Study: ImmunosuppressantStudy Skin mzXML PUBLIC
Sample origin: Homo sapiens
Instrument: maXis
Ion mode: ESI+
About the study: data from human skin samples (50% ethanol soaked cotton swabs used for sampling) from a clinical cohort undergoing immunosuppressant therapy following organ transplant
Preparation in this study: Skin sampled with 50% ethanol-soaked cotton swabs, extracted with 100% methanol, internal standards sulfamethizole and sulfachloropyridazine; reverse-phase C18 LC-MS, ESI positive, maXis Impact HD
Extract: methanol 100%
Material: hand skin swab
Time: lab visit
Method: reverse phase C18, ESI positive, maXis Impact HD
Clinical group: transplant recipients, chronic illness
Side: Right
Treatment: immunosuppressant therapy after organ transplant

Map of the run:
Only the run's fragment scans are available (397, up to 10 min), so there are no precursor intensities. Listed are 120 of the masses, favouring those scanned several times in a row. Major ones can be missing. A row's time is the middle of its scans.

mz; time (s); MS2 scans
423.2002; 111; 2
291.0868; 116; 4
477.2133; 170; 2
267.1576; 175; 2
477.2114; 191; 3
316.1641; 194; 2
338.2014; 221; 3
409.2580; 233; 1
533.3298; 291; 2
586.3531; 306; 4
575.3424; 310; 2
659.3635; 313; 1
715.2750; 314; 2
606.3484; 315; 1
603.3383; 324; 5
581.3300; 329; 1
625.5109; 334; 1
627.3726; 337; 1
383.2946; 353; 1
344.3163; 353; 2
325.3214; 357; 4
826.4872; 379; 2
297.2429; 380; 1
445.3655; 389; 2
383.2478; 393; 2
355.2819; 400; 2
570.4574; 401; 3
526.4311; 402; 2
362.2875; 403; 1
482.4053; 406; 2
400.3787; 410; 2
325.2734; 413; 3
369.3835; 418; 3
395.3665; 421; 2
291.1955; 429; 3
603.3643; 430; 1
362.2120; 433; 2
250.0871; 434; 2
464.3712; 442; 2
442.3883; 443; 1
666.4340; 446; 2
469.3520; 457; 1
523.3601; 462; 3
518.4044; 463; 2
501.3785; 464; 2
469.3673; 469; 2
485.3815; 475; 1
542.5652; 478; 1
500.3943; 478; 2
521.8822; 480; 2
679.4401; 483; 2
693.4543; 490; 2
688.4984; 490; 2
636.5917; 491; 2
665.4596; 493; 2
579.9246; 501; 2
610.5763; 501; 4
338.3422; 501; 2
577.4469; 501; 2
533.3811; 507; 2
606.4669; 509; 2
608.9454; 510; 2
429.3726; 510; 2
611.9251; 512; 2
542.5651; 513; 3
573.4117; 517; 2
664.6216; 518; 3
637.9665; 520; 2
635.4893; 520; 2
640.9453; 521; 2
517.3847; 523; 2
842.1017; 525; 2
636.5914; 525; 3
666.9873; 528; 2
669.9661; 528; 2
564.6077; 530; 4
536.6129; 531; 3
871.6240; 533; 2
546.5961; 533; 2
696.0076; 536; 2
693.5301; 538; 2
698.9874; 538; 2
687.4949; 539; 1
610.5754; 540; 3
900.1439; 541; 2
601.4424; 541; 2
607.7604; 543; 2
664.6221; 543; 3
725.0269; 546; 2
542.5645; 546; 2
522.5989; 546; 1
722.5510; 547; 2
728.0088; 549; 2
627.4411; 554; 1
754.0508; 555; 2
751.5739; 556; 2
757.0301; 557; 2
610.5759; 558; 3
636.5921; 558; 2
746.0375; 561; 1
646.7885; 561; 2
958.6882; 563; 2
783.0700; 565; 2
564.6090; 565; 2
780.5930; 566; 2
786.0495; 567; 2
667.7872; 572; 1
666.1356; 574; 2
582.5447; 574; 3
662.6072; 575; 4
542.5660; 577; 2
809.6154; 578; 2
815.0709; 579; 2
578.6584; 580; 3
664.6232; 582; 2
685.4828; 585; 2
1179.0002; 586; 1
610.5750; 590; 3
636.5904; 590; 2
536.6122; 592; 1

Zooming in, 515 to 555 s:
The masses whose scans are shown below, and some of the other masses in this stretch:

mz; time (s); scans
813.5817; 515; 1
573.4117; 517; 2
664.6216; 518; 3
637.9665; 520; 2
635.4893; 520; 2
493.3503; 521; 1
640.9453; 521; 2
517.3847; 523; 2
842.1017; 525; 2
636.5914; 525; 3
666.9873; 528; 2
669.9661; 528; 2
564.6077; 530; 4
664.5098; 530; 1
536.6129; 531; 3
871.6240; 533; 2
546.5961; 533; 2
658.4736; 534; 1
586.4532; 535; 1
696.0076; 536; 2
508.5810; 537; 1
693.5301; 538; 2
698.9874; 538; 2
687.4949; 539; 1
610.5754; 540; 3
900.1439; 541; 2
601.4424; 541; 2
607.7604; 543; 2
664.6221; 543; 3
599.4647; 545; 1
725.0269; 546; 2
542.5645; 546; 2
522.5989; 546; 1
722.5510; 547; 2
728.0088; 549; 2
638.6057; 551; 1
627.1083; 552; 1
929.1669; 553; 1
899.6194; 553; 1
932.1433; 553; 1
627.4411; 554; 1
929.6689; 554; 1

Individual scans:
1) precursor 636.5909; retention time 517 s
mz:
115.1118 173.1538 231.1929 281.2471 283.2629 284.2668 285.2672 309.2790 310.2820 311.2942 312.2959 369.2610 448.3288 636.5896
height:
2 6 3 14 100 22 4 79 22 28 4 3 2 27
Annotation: C40H78NO4+; most likely C40H78NO4 as [M]+. No structure assigned. Likely class: Fatty Acyls.
Peak formulas, by exact mass: 636.5896: C40H78NO4+ (precursor); 311.2942: C20H39O2+; 309.2790: C20H37O2+; 283.2629: C18H35O2+; 281.2471: C18H33O2+; 173.1538: C10H21O2+
Ranked candidates for C40H78NO4 [M]+: CCCCCCCCC=CCCCCCCCC(=O)OCC[N+](C)(C)CCOC(=O)CCCCCCCCCCCCCCC (in silico) (0.21); other (0.79)

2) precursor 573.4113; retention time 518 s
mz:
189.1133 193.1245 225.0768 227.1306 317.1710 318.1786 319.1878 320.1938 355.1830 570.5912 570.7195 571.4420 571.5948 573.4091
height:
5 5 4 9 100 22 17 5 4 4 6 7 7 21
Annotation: C33H58NaO6+; most likely C33H58O6 as [M+Na]+. No structure assigned. A better scan would help confirm this.
Peak formulas, by exact mass: 573.4091: C33H58NaO6+ (precursor); 319.1878: C17H28NaO4+; 318.1786: C17H27NaO4+•; 317.1710: C17H26NaO4+; 225.0768: C11H13O5+; 189.1133: C9H17O4+

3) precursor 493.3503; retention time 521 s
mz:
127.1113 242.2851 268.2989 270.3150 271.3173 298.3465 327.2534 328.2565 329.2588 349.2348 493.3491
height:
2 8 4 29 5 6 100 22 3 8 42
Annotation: Best ion formula, uncertain: C27H50NaO6+.
Peak formulas, by exact mass: 493.3491: C27H50NaO6+ (precursor); 349.2348: C19H34NaO4+; 327.2534: C19H35O4+

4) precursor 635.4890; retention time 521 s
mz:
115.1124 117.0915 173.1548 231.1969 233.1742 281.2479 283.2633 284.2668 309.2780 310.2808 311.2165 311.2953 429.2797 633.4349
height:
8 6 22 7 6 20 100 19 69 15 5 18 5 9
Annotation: Best ion formula, uncertain: C38H67O7+. A better scan would help confirm this.
Peak formulas, by exact mass: 311.2953: C20H39O2+; 309.2780: C20H37O2+; 283.2633: C18H35O2+; 281.2479: C18H33O2+; 233.1742: C12H25O4+; 231.1969: C13H27O3+; 173.1548: C10H21O2+; 117.0915: C6H13O2+; 115.1124: C7H15O+

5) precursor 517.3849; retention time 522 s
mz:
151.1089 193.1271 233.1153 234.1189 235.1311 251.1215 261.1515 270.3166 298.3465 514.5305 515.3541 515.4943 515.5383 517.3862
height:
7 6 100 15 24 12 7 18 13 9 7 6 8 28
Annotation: C30H54NaO5+; most likely C30H54O5 as [M+Na]+. No structure assigned. A better scan would help confirm this.
Peak formulas, by exact mass: 517.3862: C30H54NaO5+ (precursor); 235.1311: C12H20NaO3+; 233.1153: C12H18NaO3+; 151.1089: C8H16NaO+

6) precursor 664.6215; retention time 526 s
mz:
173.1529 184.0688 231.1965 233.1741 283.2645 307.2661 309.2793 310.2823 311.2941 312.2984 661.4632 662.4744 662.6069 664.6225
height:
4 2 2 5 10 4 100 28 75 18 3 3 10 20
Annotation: Candidate ion formulas, none certain: C42H82NO4+, score 0.63. Under C42H82NO4+: peaks explained: 311.2941 C20H39O2+, 309.2793 C20H37O2+, 283.2645 C18H35O2+, 233.1741 C12H25O4+.

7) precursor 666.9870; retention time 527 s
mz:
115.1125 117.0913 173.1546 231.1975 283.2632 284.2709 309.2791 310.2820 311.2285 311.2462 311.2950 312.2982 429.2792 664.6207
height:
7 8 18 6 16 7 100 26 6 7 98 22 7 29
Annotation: By mass alone: 173.1546 C10H21O2+, 115.1125 C7H15O+.

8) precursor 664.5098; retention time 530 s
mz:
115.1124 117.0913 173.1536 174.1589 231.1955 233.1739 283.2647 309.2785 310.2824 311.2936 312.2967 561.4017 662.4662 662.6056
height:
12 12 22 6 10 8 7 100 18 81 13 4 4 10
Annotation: By mass alone: 117.0913 C6H13O2+, 115.1124 C7H15O+.

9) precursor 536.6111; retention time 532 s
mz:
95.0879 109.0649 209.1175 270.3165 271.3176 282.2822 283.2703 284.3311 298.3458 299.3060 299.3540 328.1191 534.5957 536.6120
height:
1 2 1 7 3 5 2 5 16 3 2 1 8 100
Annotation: Best ion formula, uncertain: C37H78N+. Likely class: Organonitrogen compounds.
Peak formulas, by exact mass: 536.6120: C37H78N+ (precursor); 298.3458: C20H44N+; 284.3311: C19H42N+; 270.3165: C18H40N+

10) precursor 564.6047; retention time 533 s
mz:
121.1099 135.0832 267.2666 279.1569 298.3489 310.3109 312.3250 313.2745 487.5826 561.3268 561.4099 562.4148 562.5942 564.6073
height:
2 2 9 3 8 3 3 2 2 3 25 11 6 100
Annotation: Best ion formula, uncertain: C38H78NO+. A better scan would help confirm this.

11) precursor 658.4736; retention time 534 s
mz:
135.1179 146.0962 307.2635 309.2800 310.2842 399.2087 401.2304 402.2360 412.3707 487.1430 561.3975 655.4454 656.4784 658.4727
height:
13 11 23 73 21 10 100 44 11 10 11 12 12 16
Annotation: By mass alone: 146.0962 C10H12N+, 135.1179 C10H15+.

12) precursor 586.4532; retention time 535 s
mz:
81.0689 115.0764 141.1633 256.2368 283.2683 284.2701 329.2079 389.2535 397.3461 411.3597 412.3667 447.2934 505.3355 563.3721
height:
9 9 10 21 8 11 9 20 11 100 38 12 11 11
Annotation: Best ion formula, uncertain: C37H61O5+. The selected precursor is its M+1 isotope peak.

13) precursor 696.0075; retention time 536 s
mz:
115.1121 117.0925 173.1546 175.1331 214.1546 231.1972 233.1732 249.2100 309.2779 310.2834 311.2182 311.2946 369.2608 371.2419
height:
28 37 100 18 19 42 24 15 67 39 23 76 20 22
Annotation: By mass alone: 173.1546 C10H21O2+, 115.1121 C7H15O+.

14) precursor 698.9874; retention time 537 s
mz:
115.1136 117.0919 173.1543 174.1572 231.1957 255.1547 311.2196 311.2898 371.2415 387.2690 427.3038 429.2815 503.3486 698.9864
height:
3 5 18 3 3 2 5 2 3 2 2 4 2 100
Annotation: By mass alone: 173.1543 C10H21O2+, 117.0919 C6H13O2+.

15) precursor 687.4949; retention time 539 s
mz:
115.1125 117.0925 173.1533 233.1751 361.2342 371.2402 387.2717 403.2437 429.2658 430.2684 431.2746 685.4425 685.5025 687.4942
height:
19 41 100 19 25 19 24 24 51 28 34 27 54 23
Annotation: By mass alone: 115.1125 C7H15O+.

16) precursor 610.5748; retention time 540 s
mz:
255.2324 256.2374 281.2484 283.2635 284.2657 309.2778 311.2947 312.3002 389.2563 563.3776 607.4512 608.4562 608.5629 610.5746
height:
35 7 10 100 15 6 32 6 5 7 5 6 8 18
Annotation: Best ion formula, uncertain: C38H76NO4+.
Peak formulas, by exact mass: 610.5746: C38H76NO4+ (precursor); 311.2947: C20H39O2+; 309.2778: C20H37O2+; 283.2635: C18H35O2+; 281.2484: C18H33O2+; 255.2324: C16H31O2+
Ranked candidates for C38H76NO4 [M]+: bis(2-hexadecanoyloxyethyl)-dimethylazanium, CCCCCCCCCCCCCCCC(=O)OCC[N+](C)(C)CCOC(=O)CCCCCCCCCCCCCCC (0.31); other (0.69)

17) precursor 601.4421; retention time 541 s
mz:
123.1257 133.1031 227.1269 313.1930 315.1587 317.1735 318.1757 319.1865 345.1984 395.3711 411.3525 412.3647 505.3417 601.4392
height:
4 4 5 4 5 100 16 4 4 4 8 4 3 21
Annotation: Best ion formula, uncertain: C37H61O6+. A better scan would help confirm this.
Peak formulas, by exact mass: 317.1735: C19H25O4+; 315.1587: C19H23O4+; 227.1269: C12H19O4+

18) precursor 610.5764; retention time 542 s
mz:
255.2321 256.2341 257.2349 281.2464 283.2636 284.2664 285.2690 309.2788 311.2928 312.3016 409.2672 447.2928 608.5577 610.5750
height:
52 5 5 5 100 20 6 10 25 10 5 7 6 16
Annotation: Best ion formula, uncertain: C38H76NO4+.
Peak formulas, by exact mass: 610.5750: C38H76NO4+ (precursor); 311.2928: C20H39O2+; 309.2788: C20H37O2+; 283.2636: C18H35O2+; 281.2464: C18H33O2+; 255.2321: C16H31O2+
Ranked candidates for C38H76NO4 [M]+: bis(2-hexadecanoyloxyethyl)-dimethylazanium, CCCCCCCCCCCCCCCC(=O)OCC[N+](C)(C)CCOC(=O)CCCCCCCCCCCCCCC (0.31); other (0.69)

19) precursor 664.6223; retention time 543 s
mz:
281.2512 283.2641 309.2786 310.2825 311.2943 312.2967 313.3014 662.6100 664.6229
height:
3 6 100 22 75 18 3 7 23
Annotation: Candidate ion formulas, none certain: C42H82NO4+, score 0.76. Under C42H82NO4+: fragments: 311.2943 C20H39O2+, 309.2786 C20H37O2+, 283.2641 C18H35O2+.

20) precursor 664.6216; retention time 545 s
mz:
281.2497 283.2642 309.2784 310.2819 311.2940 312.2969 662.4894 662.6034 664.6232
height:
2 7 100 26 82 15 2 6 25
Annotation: Candidate ion formulas, none certain: C42H82NO4+, score 0.63. Under C42H82NO4+: assigned ions: 311.2940 C20H39O2+, 309.2784 C20H37O2+, 283.2642 C18H35O2+.

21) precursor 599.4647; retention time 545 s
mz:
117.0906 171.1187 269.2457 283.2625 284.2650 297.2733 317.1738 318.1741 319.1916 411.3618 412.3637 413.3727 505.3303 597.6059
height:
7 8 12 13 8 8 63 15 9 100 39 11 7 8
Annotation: Best ion formula, uncertain: C38H63O5+. A better scan would help confirm this.
Peak formulas, by exact mass: 411.3618: C29H47O+; 319.1916: C19H27O4+; 317.1738: C19H25O4+; 283.2625: C18H35O2+; 117.0906: C6H13O2+
Ranked candidates for C38H62O5 [M+H]+: CCC(CCC(C)C1CCC2C3C(=O)C=C4CC(OC(=O)CCCCCCCC(=O)O)CCC4(C)C3CCC12C)C(C)C (in silico) (0.10); other (0.90)

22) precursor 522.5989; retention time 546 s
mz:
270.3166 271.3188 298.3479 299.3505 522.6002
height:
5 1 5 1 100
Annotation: Composition C36H76N+; not identified further. Likely class: Organonitrogen compounds.
Peak formulas, by exact mass: 522.6002: C36H76N+ (precursor); 298.3479: C20H44N+; 270.3166: C18H40N+

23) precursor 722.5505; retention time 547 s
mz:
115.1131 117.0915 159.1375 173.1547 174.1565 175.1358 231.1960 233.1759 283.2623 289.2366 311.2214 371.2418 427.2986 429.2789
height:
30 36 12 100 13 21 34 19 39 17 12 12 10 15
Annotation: Candidate ion formulas, none certain: C42H77NO6P+, score 0.22. By mass alone: 173.1547 C10H21O2+, 117.0915 C6H13O2+.

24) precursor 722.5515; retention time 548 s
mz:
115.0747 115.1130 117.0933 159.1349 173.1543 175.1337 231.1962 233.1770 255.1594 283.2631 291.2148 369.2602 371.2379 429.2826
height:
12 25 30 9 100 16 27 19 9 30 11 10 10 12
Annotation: By mass alone: 173.1543 C10H21O2+.

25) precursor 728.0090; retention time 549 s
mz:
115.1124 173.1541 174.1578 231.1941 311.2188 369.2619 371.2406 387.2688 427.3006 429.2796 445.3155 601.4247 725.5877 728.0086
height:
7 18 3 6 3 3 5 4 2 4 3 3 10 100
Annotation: By mass alone: 173.1541 C10H21O2+, 115.1124 C7H15O+.

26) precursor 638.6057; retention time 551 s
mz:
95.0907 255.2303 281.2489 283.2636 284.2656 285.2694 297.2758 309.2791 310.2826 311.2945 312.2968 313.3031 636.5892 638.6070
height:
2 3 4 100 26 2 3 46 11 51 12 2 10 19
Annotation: Best ion formula, uncertain: C40H80NO4+.
Peak formulas, by exact mass: 638.6070: C40H80NO4+ (precursor); 311.2945: C20H39O2+; 309.2791: C20H37O2+; 283.2636: C18H35O2+; 281.2489: C18H33O2+

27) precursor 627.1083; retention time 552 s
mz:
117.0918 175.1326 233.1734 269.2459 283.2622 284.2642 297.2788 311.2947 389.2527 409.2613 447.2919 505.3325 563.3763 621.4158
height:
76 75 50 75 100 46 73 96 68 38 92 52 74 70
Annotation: By mass alone: 117.0918 C6H13O2+.

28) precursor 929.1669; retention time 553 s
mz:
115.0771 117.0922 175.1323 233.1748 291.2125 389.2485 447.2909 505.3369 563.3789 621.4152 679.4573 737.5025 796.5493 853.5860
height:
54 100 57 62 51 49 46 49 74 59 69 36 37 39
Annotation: No annotation.

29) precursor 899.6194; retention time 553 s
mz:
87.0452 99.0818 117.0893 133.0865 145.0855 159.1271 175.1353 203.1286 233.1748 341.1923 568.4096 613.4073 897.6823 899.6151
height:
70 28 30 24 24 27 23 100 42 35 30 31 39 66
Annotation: By mass alone: 133.0865 C6H13O3+.

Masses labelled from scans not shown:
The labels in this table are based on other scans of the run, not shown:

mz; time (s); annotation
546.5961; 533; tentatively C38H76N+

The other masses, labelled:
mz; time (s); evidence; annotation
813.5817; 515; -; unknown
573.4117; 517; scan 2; probably C33H58O6 [M+Na]+
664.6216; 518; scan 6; unknown
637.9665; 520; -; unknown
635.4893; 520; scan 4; tentatively C38H67O7+
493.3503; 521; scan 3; tentatively C27H50NaO6+
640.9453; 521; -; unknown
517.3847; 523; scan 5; probably C30H54O5 [M+Na]+
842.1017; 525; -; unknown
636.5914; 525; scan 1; probably C40H78NO4 [M]+
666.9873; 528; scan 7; unknown
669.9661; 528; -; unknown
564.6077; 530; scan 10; tentatively C38H78NO+
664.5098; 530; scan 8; unknown
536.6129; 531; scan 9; tentatively C37H78N+
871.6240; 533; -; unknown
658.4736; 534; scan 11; unknown
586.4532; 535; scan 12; perhaps an isotope peak of C37H61O5+
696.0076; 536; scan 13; unknown
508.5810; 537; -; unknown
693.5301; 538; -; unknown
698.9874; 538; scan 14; unknown
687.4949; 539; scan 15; unknown
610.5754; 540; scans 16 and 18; tentatively C38H76NO4+
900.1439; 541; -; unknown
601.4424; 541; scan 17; tentatively C37H61O6+
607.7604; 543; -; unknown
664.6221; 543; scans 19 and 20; unknown
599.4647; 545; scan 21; tentatively C38H63O5+
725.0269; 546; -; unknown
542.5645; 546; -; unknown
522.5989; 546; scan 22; C36H76N+
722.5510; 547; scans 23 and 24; unknown
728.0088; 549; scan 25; unknown
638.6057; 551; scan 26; tentatively C40H80NO4+
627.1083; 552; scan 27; unknown
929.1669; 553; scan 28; unknown
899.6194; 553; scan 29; unknown
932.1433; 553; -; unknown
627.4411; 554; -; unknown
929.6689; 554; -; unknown